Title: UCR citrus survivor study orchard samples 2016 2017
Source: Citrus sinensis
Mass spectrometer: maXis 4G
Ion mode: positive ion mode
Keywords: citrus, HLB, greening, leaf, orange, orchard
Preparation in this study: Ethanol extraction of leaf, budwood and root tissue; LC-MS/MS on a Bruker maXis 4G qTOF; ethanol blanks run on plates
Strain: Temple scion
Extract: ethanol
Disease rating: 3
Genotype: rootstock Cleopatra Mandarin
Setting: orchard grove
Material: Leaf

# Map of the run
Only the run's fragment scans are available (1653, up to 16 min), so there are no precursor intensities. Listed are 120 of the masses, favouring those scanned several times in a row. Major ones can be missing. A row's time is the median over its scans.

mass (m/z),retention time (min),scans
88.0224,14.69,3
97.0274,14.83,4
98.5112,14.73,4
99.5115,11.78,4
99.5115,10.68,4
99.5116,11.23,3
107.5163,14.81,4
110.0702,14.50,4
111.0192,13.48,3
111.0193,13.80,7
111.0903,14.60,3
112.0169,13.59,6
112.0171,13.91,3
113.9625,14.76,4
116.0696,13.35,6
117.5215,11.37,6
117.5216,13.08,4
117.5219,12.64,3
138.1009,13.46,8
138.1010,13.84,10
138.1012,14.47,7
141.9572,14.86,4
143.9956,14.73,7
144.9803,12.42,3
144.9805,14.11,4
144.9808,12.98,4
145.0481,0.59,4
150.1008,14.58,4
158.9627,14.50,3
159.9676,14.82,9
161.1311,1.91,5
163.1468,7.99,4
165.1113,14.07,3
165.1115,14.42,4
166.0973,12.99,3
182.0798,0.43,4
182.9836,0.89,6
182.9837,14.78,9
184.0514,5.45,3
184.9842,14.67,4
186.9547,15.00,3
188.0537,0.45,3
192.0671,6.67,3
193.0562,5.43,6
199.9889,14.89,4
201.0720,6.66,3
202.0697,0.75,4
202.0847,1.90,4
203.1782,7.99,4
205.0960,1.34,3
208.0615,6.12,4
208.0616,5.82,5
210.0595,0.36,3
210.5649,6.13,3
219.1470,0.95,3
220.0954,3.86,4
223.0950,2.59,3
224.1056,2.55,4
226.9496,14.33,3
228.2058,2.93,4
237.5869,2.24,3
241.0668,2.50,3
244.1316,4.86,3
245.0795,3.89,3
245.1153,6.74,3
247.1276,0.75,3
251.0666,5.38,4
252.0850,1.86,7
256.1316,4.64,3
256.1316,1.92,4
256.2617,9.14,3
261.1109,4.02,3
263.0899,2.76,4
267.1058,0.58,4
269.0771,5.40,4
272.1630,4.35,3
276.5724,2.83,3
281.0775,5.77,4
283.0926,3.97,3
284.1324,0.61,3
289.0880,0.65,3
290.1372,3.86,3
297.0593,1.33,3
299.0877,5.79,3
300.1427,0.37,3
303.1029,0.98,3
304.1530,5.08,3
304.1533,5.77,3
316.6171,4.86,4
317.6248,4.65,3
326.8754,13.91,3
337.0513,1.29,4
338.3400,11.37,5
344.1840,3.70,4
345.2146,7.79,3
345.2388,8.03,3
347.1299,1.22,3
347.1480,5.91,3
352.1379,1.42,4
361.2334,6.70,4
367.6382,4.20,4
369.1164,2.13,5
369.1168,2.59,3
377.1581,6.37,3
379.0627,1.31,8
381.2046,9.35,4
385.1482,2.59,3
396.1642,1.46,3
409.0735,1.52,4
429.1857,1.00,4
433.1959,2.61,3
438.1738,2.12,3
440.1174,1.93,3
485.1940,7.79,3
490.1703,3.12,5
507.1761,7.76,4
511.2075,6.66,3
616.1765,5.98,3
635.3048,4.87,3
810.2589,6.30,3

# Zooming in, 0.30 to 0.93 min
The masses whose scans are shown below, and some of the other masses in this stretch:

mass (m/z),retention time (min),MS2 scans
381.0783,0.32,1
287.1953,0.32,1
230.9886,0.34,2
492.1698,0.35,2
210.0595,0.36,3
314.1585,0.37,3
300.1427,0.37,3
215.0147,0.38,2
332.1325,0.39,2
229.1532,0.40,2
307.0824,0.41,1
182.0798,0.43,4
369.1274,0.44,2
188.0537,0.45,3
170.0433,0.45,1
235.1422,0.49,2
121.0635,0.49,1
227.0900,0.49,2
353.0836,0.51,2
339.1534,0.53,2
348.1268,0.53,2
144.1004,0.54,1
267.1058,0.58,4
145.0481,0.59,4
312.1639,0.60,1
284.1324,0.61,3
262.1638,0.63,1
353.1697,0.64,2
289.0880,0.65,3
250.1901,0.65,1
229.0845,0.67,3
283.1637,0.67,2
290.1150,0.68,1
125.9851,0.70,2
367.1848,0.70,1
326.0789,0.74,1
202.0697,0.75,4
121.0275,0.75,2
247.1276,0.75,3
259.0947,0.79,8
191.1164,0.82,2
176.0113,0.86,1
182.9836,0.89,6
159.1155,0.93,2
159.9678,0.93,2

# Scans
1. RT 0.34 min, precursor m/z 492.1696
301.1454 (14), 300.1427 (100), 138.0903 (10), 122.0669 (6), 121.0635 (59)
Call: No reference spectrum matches. Formula: undetermined. By mass alone: 138.0903 C8H12NO+.

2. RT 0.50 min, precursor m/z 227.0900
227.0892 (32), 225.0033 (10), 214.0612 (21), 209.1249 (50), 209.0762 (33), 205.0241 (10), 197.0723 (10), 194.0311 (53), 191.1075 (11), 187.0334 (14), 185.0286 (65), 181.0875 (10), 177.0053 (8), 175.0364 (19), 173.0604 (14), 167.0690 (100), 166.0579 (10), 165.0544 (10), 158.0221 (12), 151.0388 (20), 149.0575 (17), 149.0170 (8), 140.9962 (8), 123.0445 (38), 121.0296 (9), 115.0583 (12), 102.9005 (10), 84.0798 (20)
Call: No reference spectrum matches. Formula: undetermined. Neutral losses: C2H4O2 to 167.0690. By mass alone: 84.0798 C5H10N+. Commonly read as 84.0798 (lysine or pipecolate immonium), though other structures fit.

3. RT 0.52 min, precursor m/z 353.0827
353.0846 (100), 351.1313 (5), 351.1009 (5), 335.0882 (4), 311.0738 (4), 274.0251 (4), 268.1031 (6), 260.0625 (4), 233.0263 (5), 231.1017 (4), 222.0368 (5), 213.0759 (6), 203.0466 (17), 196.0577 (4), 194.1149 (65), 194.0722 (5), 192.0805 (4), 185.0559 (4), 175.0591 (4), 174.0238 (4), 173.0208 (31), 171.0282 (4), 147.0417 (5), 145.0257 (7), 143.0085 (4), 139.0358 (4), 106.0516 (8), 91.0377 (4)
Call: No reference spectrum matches. Formula: undetermined. Neutral losses: C6H12O6 to 173.0208. By mass alone: 171.0282 C7H7O5+, 91.0377 C3H7O3+.

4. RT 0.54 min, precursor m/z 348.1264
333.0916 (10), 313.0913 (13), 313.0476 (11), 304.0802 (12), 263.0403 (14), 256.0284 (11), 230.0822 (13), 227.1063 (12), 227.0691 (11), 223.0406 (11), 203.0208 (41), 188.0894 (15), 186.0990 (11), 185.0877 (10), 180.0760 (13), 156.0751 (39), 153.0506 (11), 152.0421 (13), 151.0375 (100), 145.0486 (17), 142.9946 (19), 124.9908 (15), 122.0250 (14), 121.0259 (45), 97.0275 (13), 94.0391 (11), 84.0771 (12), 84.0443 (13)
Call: Best ion formula, uncertain: C14H22NO9+. Much of the strong signal is not assigned to this ion.

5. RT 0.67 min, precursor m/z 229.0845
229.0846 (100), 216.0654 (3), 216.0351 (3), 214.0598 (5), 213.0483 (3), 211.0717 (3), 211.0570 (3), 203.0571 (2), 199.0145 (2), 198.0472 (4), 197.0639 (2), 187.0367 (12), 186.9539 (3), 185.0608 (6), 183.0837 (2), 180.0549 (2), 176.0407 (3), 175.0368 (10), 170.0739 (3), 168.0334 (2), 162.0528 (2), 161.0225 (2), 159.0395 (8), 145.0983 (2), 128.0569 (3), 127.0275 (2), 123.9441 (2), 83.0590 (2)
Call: Composition C14H13O3+; not identified further.

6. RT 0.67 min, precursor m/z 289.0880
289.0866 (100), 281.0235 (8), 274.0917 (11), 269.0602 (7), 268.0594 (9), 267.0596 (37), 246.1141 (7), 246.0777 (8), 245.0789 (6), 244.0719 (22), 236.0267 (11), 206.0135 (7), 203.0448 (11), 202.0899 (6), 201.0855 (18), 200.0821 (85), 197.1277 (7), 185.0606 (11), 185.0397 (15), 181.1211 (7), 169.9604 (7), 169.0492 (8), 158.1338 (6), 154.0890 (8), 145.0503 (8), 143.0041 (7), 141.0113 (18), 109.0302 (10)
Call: Composition C10H18NaO8+; not identified further. A better scan would help confirm this. Much of the strong signal is not assigned to this ion.

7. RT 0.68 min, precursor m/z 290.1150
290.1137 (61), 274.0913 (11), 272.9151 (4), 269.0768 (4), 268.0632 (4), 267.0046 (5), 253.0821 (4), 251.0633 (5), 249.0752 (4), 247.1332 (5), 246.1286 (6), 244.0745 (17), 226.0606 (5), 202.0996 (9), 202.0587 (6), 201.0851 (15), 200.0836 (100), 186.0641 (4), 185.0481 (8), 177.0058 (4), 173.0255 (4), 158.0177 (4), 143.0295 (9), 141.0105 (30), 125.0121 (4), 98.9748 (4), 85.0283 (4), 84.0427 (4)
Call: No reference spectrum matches. Formula candidates: C11H20N3O4S+ 0.25.

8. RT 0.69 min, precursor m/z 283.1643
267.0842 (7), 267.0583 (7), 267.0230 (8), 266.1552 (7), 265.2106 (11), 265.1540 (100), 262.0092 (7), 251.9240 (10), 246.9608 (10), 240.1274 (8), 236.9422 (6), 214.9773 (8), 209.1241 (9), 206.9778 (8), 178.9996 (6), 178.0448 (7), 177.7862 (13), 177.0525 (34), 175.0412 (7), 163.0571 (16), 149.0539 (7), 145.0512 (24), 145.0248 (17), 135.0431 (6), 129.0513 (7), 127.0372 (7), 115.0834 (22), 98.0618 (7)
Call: Best ion formula, uncertain: C14H23N2O4+. A better scan would help confirm this.

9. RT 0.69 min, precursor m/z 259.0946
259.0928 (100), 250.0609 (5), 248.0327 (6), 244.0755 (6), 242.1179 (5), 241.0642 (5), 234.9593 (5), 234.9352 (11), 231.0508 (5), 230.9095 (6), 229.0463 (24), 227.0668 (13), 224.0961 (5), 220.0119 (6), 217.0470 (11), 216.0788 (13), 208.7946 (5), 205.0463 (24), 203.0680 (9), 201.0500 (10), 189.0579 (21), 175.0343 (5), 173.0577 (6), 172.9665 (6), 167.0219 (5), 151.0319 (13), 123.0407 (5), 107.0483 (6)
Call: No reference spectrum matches. Formula: undetermined. Neutral losses: C3H6 to 217.0470. By mass alone: 107.0483 C7H7O+.

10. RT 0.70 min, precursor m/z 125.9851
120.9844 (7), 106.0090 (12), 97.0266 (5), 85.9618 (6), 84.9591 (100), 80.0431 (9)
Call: Probably not a sample metabolite as such: calcium adduct ion, CaC3H4NO2+. A better scan would help confirm this.

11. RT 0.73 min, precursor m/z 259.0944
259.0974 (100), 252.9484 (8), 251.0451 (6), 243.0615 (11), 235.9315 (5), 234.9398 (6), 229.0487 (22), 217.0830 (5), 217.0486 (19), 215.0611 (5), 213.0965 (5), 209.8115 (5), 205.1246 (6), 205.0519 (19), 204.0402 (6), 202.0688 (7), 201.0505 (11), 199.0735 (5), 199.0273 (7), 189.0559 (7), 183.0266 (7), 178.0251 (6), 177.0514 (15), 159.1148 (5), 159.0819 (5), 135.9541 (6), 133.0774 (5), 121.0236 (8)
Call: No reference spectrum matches. Formula: undetermined. Neutral losses: C2H2O to 217.0830, C3H6 to 217.0486, C2H4O2 to 199.0735.

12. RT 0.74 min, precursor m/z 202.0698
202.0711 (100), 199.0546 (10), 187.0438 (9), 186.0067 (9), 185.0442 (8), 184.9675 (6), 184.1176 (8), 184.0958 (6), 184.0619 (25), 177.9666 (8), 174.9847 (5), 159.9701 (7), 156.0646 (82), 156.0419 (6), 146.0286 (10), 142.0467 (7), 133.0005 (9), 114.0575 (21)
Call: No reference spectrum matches. Formula candidates: C8H12NO5+ 0.40. Neutral losses: CH2O2 to 156.0646. By mass alone: 156.0646 C7H10NO3+.

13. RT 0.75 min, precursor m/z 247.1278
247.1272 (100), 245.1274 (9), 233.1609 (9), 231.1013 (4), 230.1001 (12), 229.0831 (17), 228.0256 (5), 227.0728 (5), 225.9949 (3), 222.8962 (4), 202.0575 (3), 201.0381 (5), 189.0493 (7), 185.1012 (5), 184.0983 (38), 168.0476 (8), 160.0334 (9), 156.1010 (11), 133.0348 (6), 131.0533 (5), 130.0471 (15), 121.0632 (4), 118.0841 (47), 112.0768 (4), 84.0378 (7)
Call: Best ion formula, uncertain: C10H19N2O5+.

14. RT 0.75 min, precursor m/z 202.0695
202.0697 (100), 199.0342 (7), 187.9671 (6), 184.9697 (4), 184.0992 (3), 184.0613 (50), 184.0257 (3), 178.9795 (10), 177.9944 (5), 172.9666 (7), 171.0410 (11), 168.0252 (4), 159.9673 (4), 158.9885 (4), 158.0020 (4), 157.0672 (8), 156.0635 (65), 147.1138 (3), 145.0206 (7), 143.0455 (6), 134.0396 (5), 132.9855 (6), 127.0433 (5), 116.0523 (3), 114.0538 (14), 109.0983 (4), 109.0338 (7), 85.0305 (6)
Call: Composition C8H12NO5+; not identified further.

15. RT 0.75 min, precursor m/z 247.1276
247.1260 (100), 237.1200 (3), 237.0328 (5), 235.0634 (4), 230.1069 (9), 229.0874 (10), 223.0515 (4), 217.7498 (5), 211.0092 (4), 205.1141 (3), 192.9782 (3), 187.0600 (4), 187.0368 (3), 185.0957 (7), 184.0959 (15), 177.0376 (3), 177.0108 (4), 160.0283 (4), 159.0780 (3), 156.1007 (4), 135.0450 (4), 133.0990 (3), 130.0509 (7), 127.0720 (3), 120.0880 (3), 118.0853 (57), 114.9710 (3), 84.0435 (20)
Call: C10H19N2O5+; most likely C10H18N2O5 as [M+H]+. No structure assigned. Class: Carboxylic acids and derivatives.
Annotated peaks:
- m/z 84.0435 C4H6NO+ (loss of C6H13NO4)
- m/z 118.0853 C5H12NO2+ (loss of C5H7NO3)
- m/z 130.0509 C8H6N2+•
- m/z 156.1007 C8H14NO2+ (loss of C2H5NO3)
- m/z 184.0959 C9H14NO3+ (loss of CH5NO2)
- m/z 247.1260 C10H19N2O5+ precursor
Structure candidates for C10H18N2O5 [M+H]+, most likely first:
- gamma-glutamylvaline, CC(C)C(NC(=O)CCC(N)C(=O)O)C(=O)O (0.38)
- 2-amino-5-[[(1S)-1-carboxybutyl]amino]-5-oxopentanoic acid, CCCC(NC(=O)CCC(N)C(=O)O)C(=O)O (0.18)
- none of these (0.44)

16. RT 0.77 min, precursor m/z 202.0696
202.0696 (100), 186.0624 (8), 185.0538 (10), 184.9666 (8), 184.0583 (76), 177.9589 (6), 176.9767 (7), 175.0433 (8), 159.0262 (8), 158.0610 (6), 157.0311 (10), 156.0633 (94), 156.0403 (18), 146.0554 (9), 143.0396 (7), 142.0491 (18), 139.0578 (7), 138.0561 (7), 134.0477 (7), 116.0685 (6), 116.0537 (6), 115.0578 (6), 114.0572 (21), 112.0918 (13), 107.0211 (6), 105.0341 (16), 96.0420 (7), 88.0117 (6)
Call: Composition C8H12NO5+; not identified further.

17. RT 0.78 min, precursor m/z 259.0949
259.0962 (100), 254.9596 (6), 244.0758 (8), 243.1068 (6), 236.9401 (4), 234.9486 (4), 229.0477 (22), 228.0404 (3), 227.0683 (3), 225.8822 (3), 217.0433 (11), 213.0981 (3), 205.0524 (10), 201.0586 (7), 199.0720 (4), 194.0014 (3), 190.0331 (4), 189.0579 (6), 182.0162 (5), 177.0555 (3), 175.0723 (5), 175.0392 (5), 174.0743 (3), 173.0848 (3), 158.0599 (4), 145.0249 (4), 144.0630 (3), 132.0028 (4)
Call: Composition C15H15O4+; not identified further.

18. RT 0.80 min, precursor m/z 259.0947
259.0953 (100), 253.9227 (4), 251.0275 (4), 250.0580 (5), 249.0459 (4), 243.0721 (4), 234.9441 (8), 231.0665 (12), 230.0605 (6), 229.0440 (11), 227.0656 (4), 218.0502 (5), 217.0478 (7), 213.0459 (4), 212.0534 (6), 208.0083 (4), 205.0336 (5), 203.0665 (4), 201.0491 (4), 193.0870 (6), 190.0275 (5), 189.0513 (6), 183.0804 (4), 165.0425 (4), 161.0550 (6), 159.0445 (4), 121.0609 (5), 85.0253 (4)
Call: Best ion formula, uncertain: C15H15O4+.

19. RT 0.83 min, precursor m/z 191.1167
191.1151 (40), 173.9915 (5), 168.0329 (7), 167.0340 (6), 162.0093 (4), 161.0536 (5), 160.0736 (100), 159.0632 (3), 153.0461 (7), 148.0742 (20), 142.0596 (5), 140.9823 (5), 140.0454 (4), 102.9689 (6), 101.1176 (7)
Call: C11H15N2O+; most likely C11H14N2O as [M+H]+. No structure assigned. A better scan would help confirm this.
Annotated peaks:
- m/z 148.0742 C9H10NO+ (loss of C2H5N)
- m/z 160.0736 C10H10NO+ (loss of CH5N)
- m/z 191.1151 C11H15N2O+ precursor
Structure candidates for C11H14N2O [M+H]+, most likely first:
- N-Methylserotonin, CNCCc1c[nH]c2ccc(O)cc12 (0.22)
- Norpsilocin, CNCCc1c[nH]c2cccc(O)c12 (0.06)
- alline, CN1CCC2(O)c3ccccc3NC12 (0.04)
- none of these (0.68)

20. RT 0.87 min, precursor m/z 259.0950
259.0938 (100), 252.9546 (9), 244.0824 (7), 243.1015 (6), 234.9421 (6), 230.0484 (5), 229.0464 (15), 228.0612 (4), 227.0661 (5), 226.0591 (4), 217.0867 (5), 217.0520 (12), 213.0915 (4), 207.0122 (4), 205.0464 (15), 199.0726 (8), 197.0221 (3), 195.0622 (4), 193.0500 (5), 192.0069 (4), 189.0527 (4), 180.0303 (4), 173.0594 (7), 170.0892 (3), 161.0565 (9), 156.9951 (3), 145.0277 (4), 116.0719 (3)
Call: Best ion formula, uncertain: C15H15O4+.

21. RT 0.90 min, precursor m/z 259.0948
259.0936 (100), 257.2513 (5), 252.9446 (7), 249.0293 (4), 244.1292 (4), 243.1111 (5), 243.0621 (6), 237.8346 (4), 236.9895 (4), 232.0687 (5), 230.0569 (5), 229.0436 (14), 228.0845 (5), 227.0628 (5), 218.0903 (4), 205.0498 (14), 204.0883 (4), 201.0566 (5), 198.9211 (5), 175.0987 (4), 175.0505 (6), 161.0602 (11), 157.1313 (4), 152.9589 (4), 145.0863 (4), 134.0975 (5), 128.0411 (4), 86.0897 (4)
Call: Best ion formula, uncertain: C15H15O4+.

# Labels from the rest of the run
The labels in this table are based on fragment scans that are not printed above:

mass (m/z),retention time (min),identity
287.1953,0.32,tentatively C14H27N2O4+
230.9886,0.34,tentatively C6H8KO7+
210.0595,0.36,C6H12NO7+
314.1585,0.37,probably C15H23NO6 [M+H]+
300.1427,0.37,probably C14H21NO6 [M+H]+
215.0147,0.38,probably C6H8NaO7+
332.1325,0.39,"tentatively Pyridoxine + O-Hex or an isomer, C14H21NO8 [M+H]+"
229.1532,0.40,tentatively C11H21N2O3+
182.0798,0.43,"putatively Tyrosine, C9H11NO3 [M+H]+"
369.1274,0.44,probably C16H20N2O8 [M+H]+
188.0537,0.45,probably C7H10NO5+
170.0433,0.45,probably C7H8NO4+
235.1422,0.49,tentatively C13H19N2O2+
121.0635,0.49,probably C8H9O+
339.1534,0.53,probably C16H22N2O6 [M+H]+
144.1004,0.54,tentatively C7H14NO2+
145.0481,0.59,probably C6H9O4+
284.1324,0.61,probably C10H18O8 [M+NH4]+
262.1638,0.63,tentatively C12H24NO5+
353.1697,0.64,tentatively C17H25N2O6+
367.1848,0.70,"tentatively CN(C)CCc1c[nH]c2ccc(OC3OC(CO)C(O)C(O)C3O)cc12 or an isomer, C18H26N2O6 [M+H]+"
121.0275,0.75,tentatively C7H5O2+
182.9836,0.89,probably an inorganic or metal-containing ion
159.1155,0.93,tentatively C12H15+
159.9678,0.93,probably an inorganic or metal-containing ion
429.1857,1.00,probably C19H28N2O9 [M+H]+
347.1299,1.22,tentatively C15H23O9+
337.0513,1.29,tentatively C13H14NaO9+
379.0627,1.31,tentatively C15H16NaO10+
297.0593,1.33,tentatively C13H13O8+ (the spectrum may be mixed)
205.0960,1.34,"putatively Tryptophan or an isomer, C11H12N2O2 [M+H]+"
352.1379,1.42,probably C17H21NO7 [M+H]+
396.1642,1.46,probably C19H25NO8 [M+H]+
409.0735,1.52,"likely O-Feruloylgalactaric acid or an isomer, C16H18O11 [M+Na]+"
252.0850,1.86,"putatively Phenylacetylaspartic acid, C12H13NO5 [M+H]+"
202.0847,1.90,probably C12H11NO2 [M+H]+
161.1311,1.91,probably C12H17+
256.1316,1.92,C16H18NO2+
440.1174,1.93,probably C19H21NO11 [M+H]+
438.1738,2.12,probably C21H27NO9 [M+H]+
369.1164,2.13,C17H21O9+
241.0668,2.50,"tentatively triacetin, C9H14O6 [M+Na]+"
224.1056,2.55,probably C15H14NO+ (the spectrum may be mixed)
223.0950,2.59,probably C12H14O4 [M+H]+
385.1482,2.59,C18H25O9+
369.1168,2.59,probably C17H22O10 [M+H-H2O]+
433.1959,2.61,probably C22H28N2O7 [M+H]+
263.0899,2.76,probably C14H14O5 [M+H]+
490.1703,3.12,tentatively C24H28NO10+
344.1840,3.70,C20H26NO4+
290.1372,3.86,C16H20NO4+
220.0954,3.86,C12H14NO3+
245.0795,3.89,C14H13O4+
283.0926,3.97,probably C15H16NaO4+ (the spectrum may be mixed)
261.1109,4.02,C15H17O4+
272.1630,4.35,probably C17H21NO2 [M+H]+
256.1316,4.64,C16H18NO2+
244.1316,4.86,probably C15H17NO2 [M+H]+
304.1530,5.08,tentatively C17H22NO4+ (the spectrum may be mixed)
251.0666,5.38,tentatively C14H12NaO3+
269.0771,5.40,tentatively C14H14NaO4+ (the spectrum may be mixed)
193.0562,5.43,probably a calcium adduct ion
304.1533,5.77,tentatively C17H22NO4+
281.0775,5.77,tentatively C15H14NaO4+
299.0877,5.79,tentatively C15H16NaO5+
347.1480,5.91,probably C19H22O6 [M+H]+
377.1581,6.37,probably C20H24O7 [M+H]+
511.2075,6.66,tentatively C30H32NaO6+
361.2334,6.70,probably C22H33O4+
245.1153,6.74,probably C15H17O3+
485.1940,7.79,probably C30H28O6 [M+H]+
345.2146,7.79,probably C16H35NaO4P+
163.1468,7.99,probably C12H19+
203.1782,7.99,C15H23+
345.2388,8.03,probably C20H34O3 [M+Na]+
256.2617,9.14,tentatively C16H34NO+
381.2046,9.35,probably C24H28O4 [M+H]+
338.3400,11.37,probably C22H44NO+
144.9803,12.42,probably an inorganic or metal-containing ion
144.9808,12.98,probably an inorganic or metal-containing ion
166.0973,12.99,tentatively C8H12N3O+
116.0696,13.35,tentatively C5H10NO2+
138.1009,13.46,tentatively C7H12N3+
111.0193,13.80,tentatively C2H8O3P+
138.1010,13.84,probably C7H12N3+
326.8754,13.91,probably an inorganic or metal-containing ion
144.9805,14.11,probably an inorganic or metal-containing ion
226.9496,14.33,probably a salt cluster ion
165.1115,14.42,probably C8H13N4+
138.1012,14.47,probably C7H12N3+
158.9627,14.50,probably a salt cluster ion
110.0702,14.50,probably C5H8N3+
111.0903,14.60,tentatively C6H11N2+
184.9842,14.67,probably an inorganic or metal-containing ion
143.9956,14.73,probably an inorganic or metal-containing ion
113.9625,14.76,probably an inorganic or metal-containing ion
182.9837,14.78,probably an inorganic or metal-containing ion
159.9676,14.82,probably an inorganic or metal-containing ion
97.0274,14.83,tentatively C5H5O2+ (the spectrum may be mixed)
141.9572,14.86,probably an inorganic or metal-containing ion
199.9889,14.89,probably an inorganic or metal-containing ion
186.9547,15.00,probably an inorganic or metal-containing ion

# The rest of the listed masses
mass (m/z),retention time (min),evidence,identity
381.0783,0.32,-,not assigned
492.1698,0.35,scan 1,not assigned
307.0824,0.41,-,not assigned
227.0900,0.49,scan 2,not assigned
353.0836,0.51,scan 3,not assigned
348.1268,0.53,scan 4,tentatively C14H22NO9+ (the spectrum may be mixed)
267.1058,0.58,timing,probably [M+H]+ of the molecule that gives 284.1324 (C10H18O8)
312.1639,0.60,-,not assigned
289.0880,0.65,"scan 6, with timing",probably [M+Na]+ of the molecule that gives 284.1324 (C10H18O8)
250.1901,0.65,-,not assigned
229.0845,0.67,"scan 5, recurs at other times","probably C14H13O3+ (perhaps background, or a peak's tail)"
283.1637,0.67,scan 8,tentatively C14H23N2O4+
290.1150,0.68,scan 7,not assigned
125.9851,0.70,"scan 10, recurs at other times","probably a calcium adduct ion (perhaps background, or a peak's tail)"
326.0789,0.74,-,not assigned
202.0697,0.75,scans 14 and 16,probably C8H12NO5+
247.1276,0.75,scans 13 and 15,probably C10H18N2O5 [M+H]+
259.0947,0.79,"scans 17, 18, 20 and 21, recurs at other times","probably C15H15O4+ (perhaps background, or a peak's tail)"
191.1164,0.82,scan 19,probably C11H14N2O [M+H]+
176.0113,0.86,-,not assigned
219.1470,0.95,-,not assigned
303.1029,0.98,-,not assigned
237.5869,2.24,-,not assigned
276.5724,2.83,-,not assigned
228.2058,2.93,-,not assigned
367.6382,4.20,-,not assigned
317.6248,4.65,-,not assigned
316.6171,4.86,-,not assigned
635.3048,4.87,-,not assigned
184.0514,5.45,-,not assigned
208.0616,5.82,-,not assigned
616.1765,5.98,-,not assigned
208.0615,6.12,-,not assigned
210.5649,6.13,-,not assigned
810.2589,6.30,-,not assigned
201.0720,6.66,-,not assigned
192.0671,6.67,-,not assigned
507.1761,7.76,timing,probably [M+Na]+ of the molecule that gives 485.1940 (C30H28O6)
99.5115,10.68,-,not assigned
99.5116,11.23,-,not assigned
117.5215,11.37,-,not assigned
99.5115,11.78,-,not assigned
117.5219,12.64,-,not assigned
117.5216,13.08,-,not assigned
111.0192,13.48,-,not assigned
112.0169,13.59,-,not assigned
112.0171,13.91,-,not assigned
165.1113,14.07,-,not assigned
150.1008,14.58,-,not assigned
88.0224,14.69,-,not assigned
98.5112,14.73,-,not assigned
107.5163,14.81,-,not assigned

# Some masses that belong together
- At 0.61 min, 3 masses probably come from one molecule, C10H18O8: 284.1324 [M+NH4]+, 267.1058 [M+H]+ and 289.0880 [M+Na]+.
- At 7.79 min, 2 masses probably come from one molecule, C30H28O6: 485.1940 [M+H]+ and 507.1761 [M+Na]+.